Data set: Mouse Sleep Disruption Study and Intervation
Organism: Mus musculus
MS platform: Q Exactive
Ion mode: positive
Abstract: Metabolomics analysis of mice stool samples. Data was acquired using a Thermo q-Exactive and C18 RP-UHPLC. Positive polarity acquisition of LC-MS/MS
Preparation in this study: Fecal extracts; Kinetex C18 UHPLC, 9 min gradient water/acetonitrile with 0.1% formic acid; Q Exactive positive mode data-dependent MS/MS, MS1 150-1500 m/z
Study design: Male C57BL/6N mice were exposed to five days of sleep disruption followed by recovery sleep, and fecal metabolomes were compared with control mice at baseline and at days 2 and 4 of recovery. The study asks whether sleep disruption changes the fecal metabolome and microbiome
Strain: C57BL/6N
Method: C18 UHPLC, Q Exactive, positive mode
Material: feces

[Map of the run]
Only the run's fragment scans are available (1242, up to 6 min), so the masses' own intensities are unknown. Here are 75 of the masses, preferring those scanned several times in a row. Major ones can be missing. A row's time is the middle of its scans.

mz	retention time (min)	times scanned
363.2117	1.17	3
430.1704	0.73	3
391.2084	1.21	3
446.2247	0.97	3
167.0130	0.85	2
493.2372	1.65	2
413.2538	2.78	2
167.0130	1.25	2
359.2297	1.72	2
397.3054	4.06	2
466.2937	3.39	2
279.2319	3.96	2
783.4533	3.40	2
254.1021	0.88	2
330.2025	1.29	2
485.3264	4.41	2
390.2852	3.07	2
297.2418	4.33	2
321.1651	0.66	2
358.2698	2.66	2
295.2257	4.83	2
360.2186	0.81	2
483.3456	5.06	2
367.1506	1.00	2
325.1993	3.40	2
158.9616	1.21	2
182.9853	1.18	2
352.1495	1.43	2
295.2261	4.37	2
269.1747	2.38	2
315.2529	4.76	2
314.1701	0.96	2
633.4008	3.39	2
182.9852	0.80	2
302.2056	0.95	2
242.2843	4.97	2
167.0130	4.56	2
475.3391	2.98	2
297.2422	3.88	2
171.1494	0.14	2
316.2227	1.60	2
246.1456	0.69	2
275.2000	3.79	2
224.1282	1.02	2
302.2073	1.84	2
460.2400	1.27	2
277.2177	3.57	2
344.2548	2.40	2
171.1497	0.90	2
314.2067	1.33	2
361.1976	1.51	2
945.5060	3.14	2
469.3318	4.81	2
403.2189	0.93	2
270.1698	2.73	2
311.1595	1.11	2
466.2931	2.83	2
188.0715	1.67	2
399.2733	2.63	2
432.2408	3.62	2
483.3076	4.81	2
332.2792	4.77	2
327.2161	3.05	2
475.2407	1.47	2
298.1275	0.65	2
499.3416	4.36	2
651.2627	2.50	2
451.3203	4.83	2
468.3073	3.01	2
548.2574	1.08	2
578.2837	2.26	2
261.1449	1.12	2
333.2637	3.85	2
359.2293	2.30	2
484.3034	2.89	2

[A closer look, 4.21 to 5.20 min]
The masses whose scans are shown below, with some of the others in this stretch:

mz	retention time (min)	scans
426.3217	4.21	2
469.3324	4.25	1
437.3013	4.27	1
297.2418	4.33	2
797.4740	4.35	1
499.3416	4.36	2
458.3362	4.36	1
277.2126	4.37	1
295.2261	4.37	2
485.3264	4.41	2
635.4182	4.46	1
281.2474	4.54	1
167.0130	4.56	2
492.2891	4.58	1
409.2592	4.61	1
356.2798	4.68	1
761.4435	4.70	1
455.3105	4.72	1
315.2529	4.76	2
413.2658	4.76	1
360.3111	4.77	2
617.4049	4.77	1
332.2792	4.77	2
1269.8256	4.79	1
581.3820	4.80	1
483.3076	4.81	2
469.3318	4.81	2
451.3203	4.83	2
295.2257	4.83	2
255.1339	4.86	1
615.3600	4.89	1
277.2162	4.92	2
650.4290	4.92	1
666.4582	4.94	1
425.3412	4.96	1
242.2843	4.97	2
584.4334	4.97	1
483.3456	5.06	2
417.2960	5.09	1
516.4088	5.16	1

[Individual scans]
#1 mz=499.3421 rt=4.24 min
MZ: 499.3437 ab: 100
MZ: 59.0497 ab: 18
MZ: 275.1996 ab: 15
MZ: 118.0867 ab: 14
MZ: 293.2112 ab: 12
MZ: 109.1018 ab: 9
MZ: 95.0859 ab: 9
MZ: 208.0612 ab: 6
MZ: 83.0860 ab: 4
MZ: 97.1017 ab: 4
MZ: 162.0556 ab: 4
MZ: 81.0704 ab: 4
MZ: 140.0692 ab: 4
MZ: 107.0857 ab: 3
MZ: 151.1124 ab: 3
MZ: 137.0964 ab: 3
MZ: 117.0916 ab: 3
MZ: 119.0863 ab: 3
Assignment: Best ion formula, uncertain: C31H47O5+. A better scan would help confirm this. Estimated probability 0.69.
Fragment ions: 499.3437: precursor; 293.2112: C18H29O3+; 275.1996: C18H27O2+; 151.1124: C10H15O+; 137.0964: C9H13O+; 119.0863: C9H11+; 117.0916: C6H13O2+; 109.1018: C8H13+; 107.0857: C8H11+; 97.1017: C7H13+; 95.0859: C7H11+; 83.0860: C6H11+; 81.0704: C6H9+; 59.0497: C3H7O+

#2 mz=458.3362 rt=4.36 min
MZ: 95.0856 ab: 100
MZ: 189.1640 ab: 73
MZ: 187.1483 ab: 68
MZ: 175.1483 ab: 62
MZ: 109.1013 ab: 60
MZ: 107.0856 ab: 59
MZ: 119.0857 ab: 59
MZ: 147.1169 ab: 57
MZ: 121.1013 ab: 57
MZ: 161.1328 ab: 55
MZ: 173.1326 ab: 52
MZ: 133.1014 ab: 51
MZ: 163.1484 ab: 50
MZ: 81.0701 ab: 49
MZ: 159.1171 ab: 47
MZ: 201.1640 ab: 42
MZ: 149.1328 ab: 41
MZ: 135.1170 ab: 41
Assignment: Best ion formula, uncertain: C29H45O4+. What was isolated is the M+1 isotope of that ion. Estimated probability 0.90.

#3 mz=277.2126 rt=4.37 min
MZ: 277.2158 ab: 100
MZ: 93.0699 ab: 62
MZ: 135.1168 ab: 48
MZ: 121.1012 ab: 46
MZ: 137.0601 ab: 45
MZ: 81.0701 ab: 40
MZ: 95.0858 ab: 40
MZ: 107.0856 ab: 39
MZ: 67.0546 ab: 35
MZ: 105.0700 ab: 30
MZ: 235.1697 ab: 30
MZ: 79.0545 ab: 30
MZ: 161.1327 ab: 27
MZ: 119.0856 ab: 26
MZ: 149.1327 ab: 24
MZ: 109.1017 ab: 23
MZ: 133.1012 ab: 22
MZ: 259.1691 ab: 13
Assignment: Fragments with one fitting formula: 109.1017 C8H13+, 95.0858 C7H11+, 81.0701 C6H9+, 67.0546 C5H7+. Ranked ion formulas (unconfirmed): C13H29N2O4+ 0.23. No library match. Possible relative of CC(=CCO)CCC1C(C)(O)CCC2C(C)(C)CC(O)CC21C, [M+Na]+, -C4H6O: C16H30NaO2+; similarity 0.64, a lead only.

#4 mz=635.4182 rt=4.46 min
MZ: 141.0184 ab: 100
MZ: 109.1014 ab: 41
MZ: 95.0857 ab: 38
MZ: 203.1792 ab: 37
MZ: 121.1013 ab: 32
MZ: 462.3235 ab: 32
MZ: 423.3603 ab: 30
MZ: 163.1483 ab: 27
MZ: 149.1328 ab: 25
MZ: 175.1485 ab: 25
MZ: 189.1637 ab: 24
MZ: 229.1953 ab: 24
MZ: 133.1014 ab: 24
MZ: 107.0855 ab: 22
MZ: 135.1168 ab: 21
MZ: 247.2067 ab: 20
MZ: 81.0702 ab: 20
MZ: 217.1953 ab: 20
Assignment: C36H59O9+; most likely C36H58O9 as [M+H]+. No structure assigned. Estimated probability 0.88.
Structure candidates for C36H58O9 [M+H]+, most likely first: soyasapogenol B 3-O-beta-glucuronide, CC1(C)CC(O)C2(C)CCC3(C)C(=CCC4C5(C)CCC(OC6OC(C(=O)O)C(O)C(O)C6O)C(C)(CO)C5CCC43C)C2C1: 0.17; something else: 0.83
Fragment ions: 247.2067: C17H27O+; 229.1953: C17H25+; 217.1953: C16H25+; 203.1792: C15H23+; 189.1637: C14H21+; 175.1485: C13H19+; 163.1483: C12H19+; 149.1328: C11H17+; 141.0184: C6H5O4+; 135.1168: C10H15+; 133.1014: C10H13+; 121.1013: C9H13+; 109.1014: C8H13+; 107.0855: C8H11+; 95.0857: C7H11+; 81.0702: C6H9+

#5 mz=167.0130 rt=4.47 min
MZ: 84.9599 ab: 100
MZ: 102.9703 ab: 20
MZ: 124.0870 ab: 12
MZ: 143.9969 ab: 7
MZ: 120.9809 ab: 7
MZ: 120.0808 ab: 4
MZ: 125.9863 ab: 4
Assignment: Likely calcium adduct ion: CaC5H7N2O2+. Estimated probability 0.86.

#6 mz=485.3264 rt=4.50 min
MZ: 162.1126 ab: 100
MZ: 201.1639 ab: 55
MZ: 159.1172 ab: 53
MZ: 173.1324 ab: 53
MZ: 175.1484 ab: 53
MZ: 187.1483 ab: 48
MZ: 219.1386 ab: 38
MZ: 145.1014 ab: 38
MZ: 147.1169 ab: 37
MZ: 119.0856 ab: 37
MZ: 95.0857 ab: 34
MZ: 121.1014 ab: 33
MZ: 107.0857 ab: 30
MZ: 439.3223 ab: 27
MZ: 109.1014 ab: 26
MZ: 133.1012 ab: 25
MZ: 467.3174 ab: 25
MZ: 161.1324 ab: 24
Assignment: C30H45O5+; most likely C30H44O5 as [M+H]+. No structure assigned. Estimated probability 0.85. Likely class: Prenol lipids.
Fragment ions: 467.3174: C30H43O4+ (loss of H2O); 439.3223: C29H43O3+ (loss of CH2O2); 219.1386: C14H19O2+; 201.1639: C15H21+; 187.1483: C14H19+; 175.1484: C13H19+; 173.1324: C13H17+; 161.1324: C12H17+; 159.1172: C12H15+; 147.1169: C11H15+; 145.1014: C11H13+; 133.1012: C10H13+; 121.1014: C9H13+; 119.0856: C9H11+; 109.1014: C8H13+; 107.0857: C8H11+; 95.0857: C7H11+

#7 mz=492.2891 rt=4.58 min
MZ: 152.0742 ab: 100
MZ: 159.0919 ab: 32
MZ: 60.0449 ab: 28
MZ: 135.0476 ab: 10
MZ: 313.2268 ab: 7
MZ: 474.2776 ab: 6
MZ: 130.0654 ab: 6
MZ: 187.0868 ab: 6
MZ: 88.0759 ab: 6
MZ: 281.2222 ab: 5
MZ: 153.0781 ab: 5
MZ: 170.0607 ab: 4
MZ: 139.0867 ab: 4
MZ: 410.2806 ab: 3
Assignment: Best ion formula, uncertain: C26H42N3O4S+. Estimated probability 0.57.
Structure candidates for C26H41N3O4S [M+H]+, most likely first: CCCCCCCCCC(=O)NC(Cc1c[nH]c2ccccc12)C(=O)NC(CO)CCS(C)=O (in silico): 0.17; something else: 0.83
Fragment ions: 474.2776: C26H40N3O3S+ (loss of H2O); 313.2268: C20H29N2O+; 281.2222: C16H29N2O2+; 187.0868: C11H11N2O+; 159.0919: C10H11N2+; 152.0742: C5H14NO2S+; 135.0476: C5H11O2S+; 130.0654: C9H8N+; 88.0759: C4H10NO+; 60.0449: C2H6NO+

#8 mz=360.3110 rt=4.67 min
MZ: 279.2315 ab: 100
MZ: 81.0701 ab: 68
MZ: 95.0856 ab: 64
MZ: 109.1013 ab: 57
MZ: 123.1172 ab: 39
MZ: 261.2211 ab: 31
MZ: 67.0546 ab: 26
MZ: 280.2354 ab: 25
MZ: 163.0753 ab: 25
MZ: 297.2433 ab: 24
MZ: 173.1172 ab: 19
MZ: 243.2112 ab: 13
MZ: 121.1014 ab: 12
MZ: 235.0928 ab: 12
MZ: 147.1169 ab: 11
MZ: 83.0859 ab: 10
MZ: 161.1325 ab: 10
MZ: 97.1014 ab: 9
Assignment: C20H42NO4+; most likely C20H38O4 as [M+NH4]+. No structure assigned. Estimated probability 0.87.
Fragment ions: 297.2433: C18H33O3+; 279.2315: C18H31O2+; 261.2211: C18H29O+; 243.2112: C18H27+; 173.1172: C9H17O3+; 161.1325: C12H17+; 147.1169: C11H15+; 123.1172: C9H15+; 121.1014: C9H13+; 109.1013: C8H13+; 97.1014: C7H13+; 95.0856: C7H11+; 83.0859: C6H11+; 81.0701: C6H9+; 67.0546: C5H7+

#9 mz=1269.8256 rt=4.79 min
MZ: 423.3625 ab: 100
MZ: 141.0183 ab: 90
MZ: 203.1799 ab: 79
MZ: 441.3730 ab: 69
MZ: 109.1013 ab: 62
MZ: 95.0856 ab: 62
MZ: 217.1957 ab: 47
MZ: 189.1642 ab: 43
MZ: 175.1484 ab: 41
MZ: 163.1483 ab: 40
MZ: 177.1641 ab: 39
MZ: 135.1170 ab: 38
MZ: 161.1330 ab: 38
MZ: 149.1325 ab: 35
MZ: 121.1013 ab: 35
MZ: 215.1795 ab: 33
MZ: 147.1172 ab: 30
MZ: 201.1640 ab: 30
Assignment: Fragments with one fitting formula: 163.1483 C12H19+, 161.1330 C12H17+, 149.1325 C11H17+, 147.1172 C11H15+, 135.1170 C10H15+, 121.1013 C9H13+, 109.1013 C8H13+, 95.0856 C7H11+. Formula: undetermined. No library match.

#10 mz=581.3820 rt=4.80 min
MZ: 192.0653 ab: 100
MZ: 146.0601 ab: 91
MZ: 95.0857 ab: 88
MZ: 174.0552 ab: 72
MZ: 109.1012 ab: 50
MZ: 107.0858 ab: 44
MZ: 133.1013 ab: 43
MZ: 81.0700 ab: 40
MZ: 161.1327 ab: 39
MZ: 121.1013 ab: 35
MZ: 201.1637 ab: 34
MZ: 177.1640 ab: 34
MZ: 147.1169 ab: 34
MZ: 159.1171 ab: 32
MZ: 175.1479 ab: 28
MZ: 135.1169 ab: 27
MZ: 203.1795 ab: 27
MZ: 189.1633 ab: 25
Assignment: Fragments with one fitting formula: 161.1327 C12H17+, 159.1171 C12H15+, 147.1169 C11H15+, 135.1169 C10H15+, 133.1013 C10H13+, 121.1013 C9H13+, 109.1012 C8H13+, 107.0858 C8H11+, 95.0857 C7H11+, 81.0700 C6H9+. Formula: undetermined. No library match.

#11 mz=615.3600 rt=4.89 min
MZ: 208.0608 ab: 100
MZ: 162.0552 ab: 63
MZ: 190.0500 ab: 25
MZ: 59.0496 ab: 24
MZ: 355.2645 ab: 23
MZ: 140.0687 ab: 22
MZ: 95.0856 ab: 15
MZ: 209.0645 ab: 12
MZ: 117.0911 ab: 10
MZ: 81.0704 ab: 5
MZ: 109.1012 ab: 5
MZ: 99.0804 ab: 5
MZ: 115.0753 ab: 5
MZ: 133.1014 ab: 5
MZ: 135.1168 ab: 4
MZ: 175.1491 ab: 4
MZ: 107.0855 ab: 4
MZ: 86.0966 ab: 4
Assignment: Fragments with one fitting formula: 117.0911 C6H13O2+, 109.1012 C8H13+, 95.0856 C7H11+, 81.0704 C6H9+, 59.0496 C3H7O+. Formula: undetermined. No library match.

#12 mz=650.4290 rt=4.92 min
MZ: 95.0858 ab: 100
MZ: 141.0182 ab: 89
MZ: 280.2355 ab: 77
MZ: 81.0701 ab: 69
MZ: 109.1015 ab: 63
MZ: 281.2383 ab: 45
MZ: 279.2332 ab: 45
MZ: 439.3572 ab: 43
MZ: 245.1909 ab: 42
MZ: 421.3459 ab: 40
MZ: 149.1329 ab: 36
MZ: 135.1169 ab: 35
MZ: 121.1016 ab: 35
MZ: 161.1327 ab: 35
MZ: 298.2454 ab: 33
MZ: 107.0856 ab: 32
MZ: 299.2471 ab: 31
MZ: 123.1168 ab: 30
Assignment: Best ion formula, uncertain: C36H60NO9+. This ion alone may not settle the call. Estimated probability 0.62.
Fragment ions: 439.3572: C30H47O2+; 421.3459: C30H45O+; 279.2332: C18H31O2+; 245.1909: C17H25O+; 161.1327: C12H17+; 149.1329: C11H17+; 141.0182: C6H5O4+; 135.1169: C10H15+; 123.1168: C9H15+; 121.1016: C9H13+; 109.1015: C8H13+; 107.0856: C8H11+; 95.0858: C7H11+; 81.0701: C6H9+

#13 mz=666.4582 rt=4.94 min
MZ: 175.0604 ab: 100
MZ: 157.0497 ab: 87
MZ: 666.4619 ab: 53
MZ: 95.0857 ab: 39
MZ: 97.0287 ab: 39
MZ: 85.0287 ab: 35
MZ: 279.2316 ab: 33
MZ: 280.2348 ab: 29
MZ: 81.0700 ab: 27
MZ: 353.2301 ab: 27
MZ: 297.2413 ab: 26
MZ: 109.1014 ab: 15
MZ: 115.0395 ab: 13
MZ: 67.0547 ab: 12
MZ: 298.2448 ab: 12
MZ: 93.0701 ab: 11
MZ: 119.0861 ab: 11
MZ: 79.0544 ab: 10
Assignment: C37H64NO9+; most likely C37H60O9 as [M+NH4]+. No structure assigned. Estimated probability 0.89.
Fragment ions: 666.4619: precursor; 279.2316: C18H31O2+; 175.0604: C7H11O5+; 157.0497: C7H9O4+; 119.0861: C9H11+; 115.0395: C5H7O3+; 109.1014: C8H13+; 97.0287: C5H5O2+; 95.0857: C7H11+; 93.0701: C7H9+; 85.0287: C4H5O2+; 81.0700: C6H9+; 79.0544: C6H7+; 67.0547: C5H7+

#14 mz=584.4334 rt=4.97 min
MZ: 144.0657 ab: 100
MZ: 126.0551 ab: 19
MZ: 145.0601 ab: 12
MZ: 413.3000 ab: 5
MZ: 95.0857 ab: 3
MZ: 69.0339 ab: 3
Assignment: Fragments with one fitting formula: 144.0657 C6H10NO3+, 126.0551 C6H8NO2+. Formula: undetermined. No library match.

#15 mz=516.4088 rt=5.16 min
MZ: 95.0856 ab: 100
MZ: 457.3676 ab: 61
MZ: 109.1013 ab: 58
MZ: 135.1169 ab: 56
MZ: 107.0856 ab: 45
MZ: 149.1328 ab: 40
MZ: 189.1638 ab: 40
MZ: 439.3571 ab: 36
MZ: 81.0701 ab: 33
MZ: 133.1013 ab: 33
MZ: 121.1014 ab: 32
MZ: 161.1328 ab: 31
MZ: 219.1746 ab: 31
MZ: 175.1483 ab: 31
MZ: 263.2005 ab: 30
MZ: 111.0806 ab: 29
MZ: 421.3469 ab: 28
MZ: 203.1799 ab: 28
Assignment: Fragments with one fitting formula: 161.1328 C12H17+, 149.1328 C11H17+, 135.1169 C10H15+, 133.1013 C10H13+, 121.1014 C9H13+, 111.0806 C7H11O+, 109.1013 C8H13+, 107.0856 C8H11+, 95.0856 C7H11+, 81.0701 C6H9+. Formula: undetermined. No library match.

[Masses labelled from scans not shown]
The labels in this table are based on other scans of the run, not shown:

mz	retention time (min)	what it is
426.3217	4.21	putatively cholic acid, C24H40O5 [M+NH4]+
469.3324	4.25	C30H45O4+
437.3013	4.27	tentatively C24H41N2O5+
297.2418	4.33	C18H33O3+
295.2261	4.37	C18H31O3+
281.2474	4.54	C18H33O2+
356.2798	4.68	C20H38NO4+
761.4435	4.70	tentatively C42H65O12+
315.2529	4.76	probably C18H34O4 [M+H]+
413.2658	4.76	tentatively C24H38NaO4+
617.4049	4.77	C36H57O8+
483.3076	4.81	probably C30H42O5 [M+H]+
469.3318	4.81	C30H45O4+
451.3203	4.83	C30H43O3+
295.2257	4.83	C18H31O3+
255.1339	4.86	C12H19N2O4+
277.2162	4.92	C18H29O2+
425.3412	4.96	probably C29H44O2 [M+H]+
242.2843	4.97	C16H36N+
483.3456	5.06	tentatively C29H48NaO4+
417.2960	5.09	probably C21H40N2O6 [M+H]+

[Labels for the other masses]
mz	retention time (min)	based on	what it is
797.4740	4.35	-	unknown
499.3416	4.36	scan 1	tentatively C31H47O5+
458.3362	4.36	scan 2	perhaps an isotope peak of C29H45O4+
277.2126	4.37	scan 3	unknown
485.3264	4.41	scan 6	probably C30H44O5 [M+H]+
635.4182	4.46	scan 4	probably C36H58O9 [M+H]+
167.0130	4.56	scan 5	probably a calcium adduct ion
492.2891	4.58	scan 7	tentatively C26H42N3O4S+
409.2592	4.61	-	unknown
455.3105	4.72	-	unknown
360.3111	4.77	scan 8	probably C20H38O4 [M+NH4]+
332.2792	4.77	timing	probably [M+NH4]+ of the molecule that gives 315.2529 (C18H34O4)
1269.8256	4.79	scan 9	unknown
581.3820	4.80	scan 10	unknown
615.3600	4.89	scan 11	unknown
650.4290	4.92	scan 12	tentatively C36H60NO9+
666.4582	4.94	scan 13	probably C37H60O9 [M+NH4]+
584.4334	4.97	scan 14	unknown
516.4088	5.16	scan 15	unknown

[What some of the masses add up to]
- At 4.76 min, 2 masses probably come from one molecule, C18H34O4: 315.2529 [M+H]+ and 332.2792 [M+NH4]+.